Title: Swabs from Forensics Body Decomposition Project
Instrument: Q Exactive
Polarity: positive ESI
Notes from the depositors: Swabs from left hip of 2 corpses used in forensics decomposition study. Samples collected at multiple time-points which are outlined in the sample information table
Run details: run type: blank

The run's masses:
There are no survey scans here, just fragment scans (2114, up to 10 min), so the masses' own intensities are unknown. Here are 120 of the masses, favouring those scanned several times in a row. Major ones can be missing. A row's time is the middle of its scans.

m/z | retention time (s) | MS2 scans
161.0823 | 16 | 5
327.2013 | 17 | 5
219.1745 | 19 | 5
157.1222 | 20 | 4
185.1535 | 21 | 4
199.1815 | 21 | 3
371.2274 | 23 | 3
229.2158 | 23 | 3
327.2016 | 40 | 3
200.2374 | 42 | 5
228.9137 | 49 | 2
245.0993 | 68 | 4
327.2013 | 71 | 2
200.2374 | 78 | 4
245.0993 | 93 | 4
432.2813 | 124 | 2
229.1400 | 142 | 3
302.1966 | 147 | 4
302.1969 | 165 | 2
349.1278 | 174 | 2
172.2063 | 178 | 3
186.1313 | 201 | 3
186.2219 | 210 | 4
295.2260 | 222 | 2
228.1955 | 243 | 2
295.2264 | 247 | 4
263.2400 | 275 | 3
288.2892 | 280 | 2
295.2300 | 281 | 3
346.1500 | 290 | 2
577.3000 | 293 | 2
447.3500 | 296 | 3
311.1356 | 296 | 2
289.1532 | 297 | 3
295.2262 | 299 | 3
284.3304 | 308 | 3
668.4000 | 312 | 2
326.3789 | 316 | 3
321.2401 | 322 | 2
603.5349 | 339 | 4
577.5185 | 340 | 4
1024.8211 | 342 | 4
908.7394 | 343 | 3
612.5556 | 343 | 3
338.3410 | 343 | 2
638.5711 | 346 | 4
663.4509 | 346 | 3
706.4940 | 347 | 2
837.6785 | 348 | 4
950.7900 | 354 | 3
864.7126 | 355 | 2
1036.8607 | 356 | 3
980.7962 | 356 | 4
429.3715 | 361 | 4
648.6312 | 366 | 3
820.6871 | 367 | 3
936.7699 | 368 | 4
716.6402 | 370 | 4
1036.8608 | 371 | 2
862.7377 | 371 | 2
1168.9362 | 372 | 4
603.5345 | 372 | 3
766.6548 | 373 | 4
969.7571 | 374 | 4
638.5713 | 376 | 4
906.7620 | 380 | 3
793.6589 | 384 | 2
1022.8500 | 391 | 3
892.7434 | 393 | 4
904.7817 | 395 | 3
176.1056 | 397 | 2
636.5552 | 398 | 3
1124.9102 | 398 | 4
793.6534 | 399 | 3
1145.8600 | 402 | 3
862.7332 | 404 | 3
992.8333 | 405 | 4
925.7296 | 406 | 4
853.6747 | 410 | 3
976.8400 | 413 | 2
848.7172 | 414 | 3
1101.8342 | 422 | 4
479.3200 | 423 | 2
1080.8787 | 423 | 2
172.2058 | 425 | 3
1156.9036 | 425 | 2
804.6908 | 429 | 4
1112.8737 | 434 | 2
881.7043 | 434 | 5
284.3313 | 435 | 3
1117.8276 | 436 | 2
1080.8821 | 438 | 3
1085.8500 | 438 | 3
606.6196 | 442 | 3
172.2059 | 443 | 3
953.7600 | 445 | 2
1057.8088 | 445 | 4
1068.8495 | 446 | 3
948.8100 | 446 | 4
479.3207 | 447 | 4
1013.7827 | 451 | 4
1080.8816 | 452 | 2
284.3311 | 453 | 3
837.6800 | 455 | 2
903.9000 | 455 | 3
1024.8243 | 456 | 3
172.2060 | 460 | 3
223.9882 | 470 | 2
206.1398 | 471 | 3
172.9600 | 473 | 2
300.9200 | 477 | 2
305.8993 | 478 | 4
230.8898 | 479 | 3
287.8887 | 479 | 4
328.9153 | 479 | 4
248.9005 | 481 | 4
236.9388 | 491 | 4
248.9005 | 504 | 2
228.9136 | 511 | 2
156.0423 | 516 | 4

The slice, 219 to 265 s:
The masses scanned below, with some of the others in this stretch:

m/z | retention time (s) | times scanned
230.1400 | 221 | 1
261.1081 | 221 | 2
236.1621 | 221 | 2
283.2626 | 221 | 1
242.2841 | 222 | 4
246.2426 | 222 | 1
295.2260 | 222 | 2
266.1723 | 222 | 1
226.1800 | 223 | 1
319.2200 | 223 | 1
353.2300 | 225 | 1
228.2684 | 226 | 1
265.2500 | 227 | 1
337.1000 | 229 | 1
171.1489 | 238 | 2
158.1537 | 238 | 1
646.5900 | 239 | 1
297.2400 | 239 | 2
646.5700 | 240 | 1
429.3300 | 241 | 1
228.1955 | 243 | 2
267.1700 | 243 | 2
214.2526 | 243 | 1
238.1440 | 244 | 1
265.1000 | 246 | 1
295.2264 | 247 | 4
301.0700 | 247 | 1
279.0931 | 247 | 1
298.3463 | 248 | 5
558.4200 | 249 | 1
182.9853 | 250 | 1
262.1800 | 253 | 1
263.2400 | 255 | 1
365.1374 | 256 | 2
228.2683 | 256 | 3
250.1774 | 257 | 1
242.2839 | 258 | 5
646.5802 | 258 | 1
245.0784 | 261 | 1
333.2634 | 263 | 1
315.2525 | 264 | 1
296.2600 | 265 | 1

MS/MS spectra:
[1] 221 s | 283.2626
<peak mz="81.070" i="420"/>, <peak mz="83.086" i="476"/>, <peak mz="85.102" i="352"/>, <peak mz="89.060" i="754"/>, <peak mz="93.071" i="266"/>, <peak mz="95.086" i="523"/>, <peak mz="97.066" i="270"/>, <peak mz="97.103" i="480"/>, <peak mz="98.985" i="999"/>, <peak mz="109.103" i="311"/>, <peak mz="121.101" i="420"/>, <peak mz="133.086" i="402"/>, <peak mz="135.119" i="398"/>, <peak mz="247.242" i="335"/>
The ion is C18H35O2+. Estimated probability 1.00.
Peaks:
  81.070 = C6H9+
  83.086 = C6H11+
  85.102 = C6H13+
  93.071 = C7H9+
  95.086 = C7H11+
  97.066 = C6H9O+
  97.103 = C7H13+
  121.101 = C9H13+
  247.242 = C18H31+

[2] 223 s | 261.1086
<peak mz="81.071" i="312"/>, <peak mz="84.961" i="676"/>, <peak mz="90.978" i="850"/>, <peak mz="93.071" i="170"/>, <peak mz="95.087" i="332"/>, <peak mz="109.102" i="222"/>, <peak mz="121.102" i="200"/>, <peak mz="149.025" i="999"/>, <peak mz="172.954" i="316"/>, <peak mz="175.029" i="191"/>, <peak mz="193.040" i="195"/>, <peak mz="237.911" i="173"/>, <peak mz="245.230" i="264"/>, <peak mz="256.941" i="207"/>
Low-mass fragments fit 121.102 C9H13+, 109.102 C8H13+, 95.087 C7H11+, 93.071 C7H9+, 81.071 C6H9+.

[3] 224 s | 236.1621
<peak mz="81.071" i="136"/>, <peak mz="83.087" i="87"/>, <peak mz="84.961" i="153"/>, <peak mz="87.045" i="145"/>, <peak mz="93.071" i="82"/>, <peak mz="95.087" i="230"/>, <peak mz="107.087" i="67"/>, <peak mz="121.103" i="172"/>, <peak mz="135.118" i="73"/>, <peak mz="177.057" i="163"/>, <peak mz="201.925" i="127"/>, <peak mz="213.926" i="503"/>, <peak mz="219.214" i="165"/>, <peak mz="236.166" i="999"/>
Low-mass fragments fit 95.087 C7H11+, 87.045 C4H7O2+, 83.087 C6H11+, 81.071 C6H9+.

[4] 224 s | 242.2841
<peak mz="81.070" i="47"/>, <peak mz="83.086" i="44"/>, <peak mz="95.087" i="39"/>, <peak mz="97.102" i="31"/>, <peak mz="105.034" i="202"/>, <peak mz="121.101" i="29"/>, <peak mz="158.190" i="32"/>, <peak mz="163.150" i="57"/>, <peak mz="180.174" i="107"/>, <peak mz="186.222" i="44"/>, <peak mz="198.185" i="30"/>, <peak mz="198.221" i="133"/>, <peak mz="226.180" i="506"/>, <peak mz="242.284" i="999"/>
The ion is C16H36N+. This scan alone may not settle the call.

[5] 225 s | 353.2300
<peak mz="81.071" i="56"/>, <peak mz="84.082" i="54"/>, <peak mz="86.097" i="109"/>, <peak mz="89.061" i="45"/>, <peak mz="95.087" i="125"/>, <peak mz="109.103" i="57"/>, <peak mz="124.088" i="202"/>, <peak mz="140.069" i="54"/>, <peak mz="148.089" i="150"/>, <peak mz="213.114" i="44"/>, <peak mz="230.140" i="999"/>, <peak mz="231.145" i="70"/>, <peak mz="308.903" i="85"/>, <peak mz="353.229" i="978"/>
Low-mass fragments fit 109.103 C8H13+, 95.087 C7H11+, 86.097 C5H12N+, 84.082 C5H10N+, 81.071 C6H9+.

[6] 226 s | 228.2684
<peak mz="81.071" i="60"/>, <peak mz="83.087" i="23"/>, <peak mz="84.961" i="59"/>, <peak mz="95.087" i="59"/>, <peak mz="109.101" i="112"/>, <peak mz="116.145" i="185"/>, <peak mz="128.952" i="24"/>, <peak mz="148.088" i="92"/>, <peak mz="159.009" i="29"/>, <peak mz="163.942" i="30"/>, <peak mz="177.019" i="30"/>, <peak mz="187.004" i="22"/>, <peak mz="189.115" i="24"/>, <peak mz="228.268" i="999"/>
Tentative composition C15H34N+.

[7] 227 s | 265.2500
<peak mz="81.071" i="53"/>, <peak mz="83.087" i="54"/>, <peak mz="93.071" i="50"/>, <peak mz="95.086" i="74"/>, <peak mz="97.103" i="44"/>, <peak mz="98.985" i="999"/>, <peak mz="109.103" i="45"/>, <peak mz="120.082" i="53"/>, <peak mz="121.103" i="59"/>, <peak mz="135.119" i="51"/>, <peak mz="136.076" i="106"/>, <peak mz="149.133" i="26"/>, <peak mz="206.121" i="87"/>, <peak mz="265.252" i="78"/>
Unassigned.

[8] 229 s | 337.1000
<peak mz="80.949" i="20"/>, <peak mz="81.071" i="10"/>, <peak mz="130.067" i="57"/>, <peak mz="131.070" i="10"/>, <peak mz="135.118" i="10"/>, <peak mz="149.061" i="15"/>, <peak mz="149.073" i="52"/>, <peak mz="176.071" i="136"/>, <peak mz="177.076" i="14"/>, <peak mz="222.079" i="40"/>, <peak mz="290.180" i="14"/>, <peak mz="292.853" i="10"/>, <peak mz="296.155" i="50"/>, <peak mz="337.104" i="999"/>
Low-mass fragments fit 135.118 C10H15+, 130.067 C9H8N+, 81.071 C6H9+.

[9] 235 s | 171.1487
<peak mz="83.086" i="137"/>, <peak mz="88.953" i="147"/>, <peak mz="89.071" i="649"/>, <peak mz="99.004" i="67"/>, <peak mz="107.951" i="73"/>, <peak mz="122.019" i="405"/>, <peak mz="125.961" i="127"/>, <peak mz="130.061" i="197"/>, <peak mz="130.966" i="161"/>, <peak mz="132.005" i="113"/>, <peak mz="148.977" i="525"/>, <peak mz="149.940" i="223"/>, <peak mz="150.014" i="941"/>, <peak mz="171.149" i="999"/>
Tentative composition C9H19N2O+. This spectrum alone may not be enough to confirm it. Much of the strong signal is not assigned to this ion.

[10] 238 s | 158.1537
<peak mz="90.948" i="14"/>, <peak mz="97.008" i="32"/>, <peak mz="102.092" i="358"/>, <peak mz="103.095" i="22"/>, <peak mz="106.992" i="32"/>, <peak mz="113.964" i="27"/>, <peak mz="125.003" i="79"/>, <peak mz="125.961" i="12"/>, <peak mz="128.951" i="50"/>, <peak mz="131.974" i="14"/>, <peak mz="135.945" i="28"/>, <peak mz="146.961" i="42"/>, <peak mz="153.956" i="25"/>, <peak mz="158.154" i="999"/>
Ion C9H20NO+, likely [M+H]+ of C9H19NO; structure open. Estimated probability 0.86.
Ranked candidates for C9H19NO [M+H]+:
  3-methyl-N-(2-methylpropyl)butanamide, CC(C)CNC(=O)CC(C)C: 0.06
  N-(2-methylpropyl)pentanamide, CCCCC(=O)NCC(C)C: 0.06
  N,N-dibutylformamide, CCCCN(C=O)CCCC: 0.05
  other: 0.83
Peaks:
  102.092 = C5H12NO+
  158.154 = precursor

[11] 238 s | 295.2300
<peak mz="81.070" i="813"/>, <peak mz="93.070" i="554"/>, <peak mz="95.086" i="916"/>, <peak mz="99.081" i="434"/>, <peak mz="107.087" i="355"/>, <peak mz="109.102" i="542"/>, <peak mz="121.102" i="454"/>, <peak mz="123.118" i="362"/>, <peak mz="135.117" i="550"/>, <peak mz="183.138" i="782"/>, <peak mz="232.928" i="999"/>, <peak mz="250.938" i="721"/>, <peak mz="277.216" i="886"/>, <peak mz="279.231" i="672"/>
Low-mass fragments fit 123.118 C9H15+, 107.087 C8H11+, 95.086 C7H11+, 93.070 C7H9+, 81.070 C6H9+.

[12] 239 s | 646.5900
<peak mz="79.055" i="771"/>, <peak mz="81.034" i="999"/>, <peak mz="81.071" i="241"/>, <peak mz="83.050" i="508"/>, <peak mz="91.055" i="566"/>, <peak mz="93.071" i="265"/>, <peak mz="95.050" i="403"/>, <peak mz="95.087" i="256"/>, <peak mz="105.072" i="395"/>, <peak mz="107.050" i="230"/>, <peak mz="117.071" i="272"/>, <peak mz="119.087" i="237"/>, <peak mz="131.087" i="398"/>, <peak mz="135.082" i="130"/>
Low-mass fragments fit 135.082 C9H11O+, 131.087 C10H11+, 119.087 C9H11+, 117.071 C9H9+, 107.050 C7H7O+, 95.087 C7H11+, 95.050 C6H7O+, 93.071 C7H9+, 91.055 C7H7+, 83.050 C5H7O+, 81.071 C6H9+, 79.055 C6H7+.

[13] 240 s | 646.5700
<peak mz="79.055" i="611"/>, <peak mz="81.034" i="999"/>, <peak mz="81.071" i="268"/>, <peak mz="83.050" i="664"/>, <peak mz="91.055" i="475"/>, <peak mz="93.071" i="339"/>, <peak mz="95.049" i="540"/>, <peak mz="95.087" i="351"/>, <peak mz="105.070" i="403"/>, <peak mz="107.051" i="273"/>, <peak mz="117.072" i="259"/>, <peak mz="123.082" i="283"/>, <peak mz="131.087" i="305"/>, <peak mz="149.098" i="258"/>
Low-mass fragments fit 149.098 C10H13O+, 131.087 C10H11+, 123.082 C8H11O+, 117.072 C9H9+, 107.051 C7H7O+, 105.070 C8H9+, 95.087 C7H11+, 93.071 C7H9+, 91.055 C7H7+, 81.071 C6H9+, 79.055 C6H7+.

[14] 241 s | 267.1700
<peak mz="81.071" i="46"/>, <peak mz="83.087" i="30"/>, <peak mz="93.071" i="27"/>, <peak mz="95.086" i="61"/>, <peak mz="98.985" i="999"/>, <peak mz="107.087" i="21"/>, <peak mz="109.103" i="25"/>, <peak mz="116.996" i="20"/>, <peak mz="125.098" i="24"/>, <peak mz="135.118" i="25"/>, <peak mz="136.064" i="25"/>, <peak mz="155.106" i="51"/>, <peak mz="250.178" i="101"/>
Likely Tributyl phosphate, CCCCOP(=O)(OCCCC)OCCCC (C12H27O4P, [M+H]+). Estimated probability 0.86. Likely class: Organic phosphoric acids and derivatives.
Ranked candidates for C12H27O4P [M+H]+:
  Tributyl phosphate, CCCCOP(=O)(OCCCC)OCCCC: 0.86
  other: 0.14
Peaks:
  81.071 = C6H9+
  95.086 = C7H11+
  98.985 = H4O4P+

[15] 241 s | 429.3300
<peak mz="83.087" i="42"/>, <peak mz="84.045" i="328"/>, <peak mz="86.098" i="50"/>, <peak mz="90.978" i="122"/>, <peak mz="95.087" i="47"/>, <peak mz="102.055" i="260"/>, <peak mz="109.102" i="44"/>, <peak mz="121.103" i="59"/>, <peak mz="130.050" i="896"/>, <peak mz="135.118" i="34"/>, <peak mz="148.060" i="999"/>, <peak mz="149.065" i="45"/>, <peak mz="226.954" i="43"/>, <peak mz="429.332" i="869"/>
A weak lead: FA 18:1 amide of glutamic acid, C23H41NO5, [M+NH4]+. Estimated probability 0.62.
Peaks:
  83.087 = C6H11+
  84.045 = C4H6NO+
  86.098 = C5H12N+
  95.087 = C7H11+
  102.055 = C4H8NO2+
  109.102 = C8H13+
  121.103 = C9H13+
  130.050 = C5H8NO3+
  148.060 = C5H10NO4+
  429.332 = precursor

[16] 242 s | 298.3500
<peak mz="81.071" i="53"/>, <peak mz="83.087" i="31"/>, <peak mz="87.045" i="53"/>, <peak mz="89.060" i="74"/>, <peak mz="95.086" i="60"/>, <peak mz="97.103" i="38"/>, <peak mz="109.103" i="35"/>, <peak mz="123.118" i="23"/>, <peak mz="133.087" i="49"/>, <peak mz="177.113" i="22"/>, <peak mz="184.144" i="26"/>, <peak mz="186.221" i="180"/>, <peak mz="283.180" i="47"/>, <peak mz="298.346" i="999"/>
Low-mass fragments fit 97.103 C7H13+, 95.086 C7H11+, 89.060 C4H9O2+, 87.045 C4H7O2+, 83.087 C6H11+, 81.071 C6H9+.

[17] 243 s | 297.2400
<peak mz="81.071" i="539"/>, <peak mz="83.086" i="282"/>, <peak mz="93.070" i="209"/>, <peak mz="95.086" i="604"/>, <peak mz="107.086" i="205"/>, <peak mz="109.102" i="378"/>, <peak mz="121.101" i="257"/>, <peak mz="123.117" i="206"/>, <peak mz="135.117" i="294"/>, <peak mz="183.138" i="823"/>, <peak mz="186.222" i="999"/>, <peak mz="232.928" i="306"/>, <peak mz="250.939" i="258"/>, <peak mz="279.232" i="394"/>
The ion is C18H33O3+. Estimated probability 1.00.
Peaks:
  81.071 = C6H9+
  83.086 = C6H11+
  93.070 = C7H9+
  95.086 = C7H11+
  107.086 = C8H11+
  109.102 = C8H13+
  121.101 = C9H13+
  123.117 = C9H15+
  135.117 = C10H15+
  183.138 = C11H19O2+
  279.232 = C18H31O2+

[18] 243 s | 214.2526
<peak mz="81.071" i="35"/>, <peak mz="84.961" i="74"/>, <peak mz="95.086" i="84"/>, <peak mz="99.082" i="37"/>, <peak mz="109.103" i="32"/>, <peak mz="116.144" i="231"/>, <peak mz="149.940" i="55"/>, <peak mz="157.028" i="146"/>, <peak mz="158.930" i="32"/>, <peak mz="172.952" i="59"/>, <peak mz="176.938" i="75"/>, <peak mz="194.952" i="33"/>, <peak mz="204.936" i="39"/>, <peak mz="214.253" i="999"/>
Tentative composition C14H32N+.

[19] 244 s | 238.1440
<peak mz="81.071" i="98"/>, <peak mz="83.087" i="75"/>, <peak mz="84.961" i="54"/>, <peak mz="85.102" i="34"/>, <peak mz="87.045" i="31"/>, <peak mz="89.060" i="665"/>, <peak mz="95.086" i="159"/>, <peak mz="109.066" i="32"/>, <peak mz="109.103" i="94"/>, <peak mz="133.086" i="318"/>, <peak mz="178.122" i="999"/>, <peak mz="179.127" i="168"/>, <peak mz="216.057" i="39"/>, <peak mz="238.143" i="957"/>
Tentative composition C13H20NO3+. This scan alone may not settle the call. Estimated probability 0.79.
Peaks:
  81.071 = C6H9+
  83.087 = C6H11+
  95.086 = C7H11+
  109.103 = C8H13+
  178.122 = C11H16NO+
  238.143 = precursor

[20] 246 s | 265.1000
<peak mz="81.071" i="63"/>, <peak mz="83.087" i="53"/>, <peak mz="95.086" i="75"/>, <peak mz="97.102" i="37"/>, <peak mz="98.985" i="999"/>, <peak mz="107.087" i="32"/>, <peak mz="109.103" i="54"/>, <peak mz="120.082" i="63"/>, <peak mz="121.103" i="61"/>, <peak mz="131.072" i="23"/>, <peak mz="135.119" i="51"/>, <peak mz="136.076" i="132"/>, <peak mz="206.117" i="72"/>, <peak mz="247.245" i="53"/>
Low-mass fragments fit 135.119 C10H15+, 121.103 C9H13+, 120.082 C8H10N+, 109.103 C8H13+, 95.086 C7H11+, 83.087 C6H11+, 81.071 C6H9+.

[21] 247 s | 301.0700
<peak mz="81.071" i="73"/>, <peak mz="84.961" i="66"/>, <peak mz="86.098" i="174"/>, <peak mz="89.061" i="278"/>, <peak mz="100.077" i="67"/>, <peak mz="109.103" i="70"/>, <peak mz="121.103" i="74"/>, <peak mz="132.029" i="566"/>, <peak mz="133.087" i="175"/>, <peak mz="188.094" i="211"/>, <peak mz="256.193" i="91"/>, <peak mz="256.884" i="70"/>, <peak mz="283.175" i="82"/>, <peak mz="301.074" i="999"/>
Low-mass fragments fit 133.087 C6H13O3+, 100.077 C5H10NO+, 89.061 C4H9O2+, 86.098 C5H12N+, 81.071 C6H9+.

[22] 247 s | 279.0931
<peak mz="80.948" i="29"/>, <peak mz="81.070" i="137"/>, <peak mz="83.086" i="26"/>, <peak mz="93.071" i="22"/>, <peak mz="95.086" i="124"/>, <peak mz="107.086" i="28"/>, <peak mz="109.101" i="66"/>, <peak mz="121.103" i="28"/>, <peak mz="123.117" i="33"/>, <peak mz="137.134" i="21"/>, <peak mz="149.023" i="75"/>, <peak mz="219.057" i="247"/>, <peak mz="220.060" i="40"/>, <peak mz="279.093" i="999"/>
The ion is C18H16OP+.

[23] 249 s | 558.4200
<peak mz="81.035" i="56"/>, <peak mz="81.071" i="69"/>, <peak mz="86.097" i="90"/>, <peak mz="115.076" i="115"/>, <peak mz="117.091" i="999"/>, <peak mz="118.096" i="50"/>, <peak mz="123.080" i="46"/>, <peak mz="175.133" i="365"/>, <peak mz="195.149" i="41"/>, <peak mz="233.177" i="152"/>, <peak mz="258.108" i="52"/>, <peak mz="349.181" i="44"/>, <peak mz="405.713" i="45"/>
[M+NH4]+ of C27H56O10; best candidate, uncertain: PPG (9), CC(O)COC(C)COC(C)COC(C)COC(C)COC(C)COC(C)COC(C)COC(C)CO. Estimated probability 0.64.
Ranked candidates for C27H56O10 [M+NH4]+:
  PPG (9), CC(O)COC(C)COC(C)COC(C)COC(C)COC(C)COC(C)COC(C)COC(C)CO: 0.64
  other: 0.36
Peaks:
  81.035 = C5H5O+
  81.071 = C6H9+
  115.076 = C6H11O2+
  117.091 = C6H13O2+
  123.080 = C8H11O+
  175.133 = C9H19O3+
  233.177 = C12H25O4+

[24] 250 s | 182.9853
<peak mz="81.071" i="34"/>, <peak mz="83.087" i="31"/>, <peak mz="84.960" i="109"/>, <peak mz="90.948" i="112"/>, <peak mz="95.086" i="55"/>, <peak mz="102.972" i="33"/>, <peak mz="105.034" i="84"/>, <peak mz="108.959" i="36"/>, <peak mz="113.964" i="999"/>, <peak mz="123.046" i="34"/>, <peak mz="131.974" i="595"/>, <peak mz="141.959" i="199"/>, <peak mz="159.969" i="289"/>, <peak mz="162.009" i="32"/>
Reads as inorganic or metal-containing ion. Estimated probability 0.80.

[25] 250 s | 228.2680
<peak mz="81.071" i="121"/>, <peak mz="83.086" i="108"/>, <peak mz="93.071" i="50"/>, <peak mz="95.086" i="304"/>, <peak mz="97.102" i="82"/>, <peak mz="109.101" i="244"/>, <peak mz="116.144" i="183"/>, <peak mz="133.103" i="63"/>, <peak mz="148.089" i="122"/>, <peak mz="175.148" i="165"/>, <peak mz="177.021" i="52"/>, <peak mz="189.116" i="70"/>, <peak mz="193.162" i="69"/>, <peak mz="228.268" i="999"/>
The ion is C15H34N+.

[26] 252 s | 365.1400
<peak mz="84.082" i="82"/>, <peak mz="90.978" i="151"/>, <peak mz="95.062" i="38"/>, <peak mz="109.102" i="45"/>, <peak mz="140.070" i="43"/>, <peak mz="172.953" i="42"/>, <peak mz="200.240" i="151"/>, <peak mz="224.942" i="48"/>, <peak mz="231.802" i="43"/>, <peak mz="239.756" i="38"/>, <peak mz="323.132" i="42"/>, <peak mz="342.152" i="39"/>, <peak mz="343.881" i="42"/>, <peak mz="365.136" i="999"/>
Neutral losses: C2H2O to 323.132. Low-mass fragments fit 109.102 C8H13+, 95.062 C5H7N2+, 84.082 C5H10N+.

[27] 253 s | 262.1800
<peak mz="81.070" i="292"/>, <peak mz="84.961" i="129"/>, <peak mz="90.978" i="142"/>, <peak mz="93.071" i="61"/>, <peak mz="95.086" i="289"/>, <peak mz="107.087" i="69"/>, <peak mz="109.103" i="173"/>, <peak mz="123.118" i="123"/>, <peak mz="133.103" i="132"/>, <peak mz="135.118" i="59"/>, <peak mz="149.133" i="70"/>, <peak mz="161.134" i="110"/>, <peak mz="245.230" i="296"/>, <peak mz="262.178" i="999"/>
Low-mass fragments fit 161.134 C12H17+, 149.133 C11H17+, 135.118 C10H15+, 123.118 C9H15+, 109.103 C8H13+, 107.087 C8H11+, 95.086 C7H11+, 93.071 C7H9+, 81.070 C6H9+.

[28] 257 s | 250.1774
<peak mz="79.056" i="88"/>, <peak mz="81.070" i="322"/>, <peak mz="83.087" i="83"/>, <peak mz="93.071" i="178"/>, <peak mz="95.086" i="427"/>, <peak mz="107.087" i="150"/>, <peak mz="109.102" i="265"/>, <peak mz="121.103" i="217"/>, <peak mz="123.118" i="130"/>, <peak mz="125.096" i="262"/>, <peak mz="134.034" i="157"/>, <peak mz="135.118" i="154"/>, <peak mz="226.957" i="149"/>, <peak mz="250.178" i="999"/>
Tentative composition C13H25NNaO2+. Another ion of the same compound would help confirm this. Estimated probability 0.59.
Peaks:
  79.056 = C6H7+
  81.070 = C6H9+
  83.087 = C6H11+
  93.071 = C7H9+
  95.086 = C7H11+
  107.087 = C8H11+
  109.102 = C8H13+
  123.118 = C9H15+
  125.096 = C8H13O+
  135.118 = C10H15+
  250.178 = precursor

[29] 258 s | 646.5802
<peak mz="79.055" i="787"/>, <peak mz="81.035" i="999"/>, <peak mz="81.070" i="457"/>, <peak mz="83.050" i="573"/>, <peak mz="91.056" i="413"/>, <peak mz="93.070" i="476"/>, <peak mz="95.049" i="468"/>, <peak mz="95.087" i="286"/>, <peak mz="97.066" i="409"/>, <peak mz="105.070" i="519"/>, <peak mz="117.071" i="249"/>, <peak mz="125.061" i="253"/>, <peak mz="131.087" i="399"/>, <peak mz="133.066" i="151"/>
Candidate ion formulas, none certain: C41H76NO4+ 0.25. Low-mass fragments fit 125.061 C7H9O2+, 117.071 C9H9+, 105.070 C8H9+, 97.066 C6H9O+, 95.087 C7H11+, 93.070 C7H9+, 91.056 C7H7+, 81.070 C6H9+, 81.035 C5H5O+, 79.055 C6H7+.

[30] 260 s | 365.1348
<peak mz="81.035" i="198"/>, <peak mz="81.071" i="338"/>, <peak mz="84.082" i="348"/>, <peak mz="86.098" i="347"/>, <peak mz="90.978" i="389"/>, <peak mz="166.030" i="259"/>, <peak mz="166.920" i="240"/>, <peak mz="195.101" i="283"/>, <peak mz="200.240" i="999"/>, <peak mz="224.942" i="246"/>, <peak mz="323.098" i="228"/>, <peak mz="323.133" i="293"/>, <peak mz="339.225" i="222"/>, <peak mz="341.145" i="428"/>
Low-mass fragments fit 86.098 C5H12N+, 84.082 C5H10N+, 81.071 C6H9+, 81.035 C5H5O+.

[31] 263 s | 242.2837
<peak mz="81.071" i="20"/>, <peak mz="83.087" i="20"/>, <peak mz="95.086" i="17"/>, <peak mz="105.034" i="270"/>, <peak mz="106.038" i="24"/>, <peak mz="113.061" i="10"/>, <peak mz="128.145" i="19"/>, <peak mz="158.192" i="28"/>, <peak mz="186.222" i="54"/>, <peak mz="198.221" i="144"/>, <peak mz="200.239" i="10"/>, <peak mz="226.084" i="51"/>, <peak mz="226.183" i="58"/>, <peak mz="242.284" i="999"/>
Tentative composition C16H36N+. This scan alone may not settle the call.

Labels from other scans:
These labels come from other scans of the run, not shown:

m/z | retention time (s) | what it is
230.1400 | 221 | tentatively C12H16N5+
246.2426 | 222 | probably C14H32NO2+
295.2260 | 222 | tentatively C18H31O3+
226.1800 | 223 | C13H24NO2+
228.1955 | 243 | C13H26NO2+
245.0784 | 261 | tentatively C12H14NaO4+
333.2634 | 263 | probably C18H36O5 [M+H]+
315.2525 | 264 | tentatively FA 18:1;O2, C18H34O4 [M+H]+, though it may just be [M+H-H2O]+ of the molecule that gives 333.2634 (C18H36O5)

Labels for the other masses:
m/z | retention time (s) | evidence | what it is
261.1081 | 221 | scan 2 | unlabelled
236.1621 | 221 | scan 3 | unlabelled
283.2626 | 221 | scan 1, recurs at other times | C18H35O2+ (perhaps background, or a peak's tail)
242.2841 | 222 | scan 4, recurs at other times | probably C16H36N+ (perhaps background, or a peak's tail)
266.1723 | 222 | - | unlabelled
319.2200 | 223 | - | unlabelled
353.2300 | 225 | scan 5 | unlabelled
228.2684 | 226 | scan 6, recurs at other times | tentatively C15H34N+ (perhaps background, or a peak's tail)
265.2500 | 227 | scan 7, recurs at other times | unlabelled (perhaps background, or a peak's tail)
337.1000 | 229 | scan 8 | unlabelled
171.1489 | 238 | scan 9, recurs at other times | tentatively C9H19N2O+ (the spectrum may be mixed) (perhaps background, or a peak's tail)
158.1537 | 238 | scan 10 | probably C9H19NO [M+H]+
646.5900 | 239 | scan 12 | unlabelled
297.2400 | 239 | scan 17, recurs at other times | C18H33O3+ (perhaps background, or a peak's tail)
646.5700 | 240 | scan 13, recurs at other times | unlabelled (perhaps background, or a peak's tail)
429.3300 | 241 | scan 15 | tentatively FA 18:1 amide of glutamic acid, C23H41NO5 [M+NH4]+
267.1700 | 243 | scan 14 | likely Tributyl phosphate, C12H27O4P [M+H]+, usually a lab contaminant
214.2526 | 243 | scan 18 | tentatively C14H32N+
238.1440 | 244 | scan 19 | tentatively C13H20NO3+
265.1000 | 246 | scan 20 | unlabelled
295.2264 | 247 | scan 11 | unlabelled
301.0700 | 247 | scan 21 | unlabelled
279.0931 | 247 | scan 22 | probably C18H16OP+
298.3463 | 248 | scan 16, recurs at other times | unlabelled (perhaps background, or a peak's tail)
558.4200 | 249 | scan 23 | tentatively PPG (9), C27H56O10 [M+NH4]+, usually a lab contaminant
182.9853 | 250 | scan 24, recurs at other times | probably an inorganic or metal-containing ion (perhaps background, or a peak's tail)
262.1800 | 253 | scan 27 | unlabelled
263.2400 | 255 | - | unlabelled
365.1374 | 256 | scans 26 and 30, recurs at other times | unlabelled (perhaps background, or a peak's tail)
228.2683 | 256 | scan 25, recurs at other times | probably C15H34N+ (perhaps background, or a peak's tail)
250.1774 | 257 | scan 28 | tentatively C13H25NNaO2+
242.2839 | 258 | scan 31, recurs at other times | tentatively C16H36N+ (perhaps background, or a peak's tail)
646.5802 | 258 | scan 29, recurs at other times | unlabelled (perhaps background, or a peak's tail)
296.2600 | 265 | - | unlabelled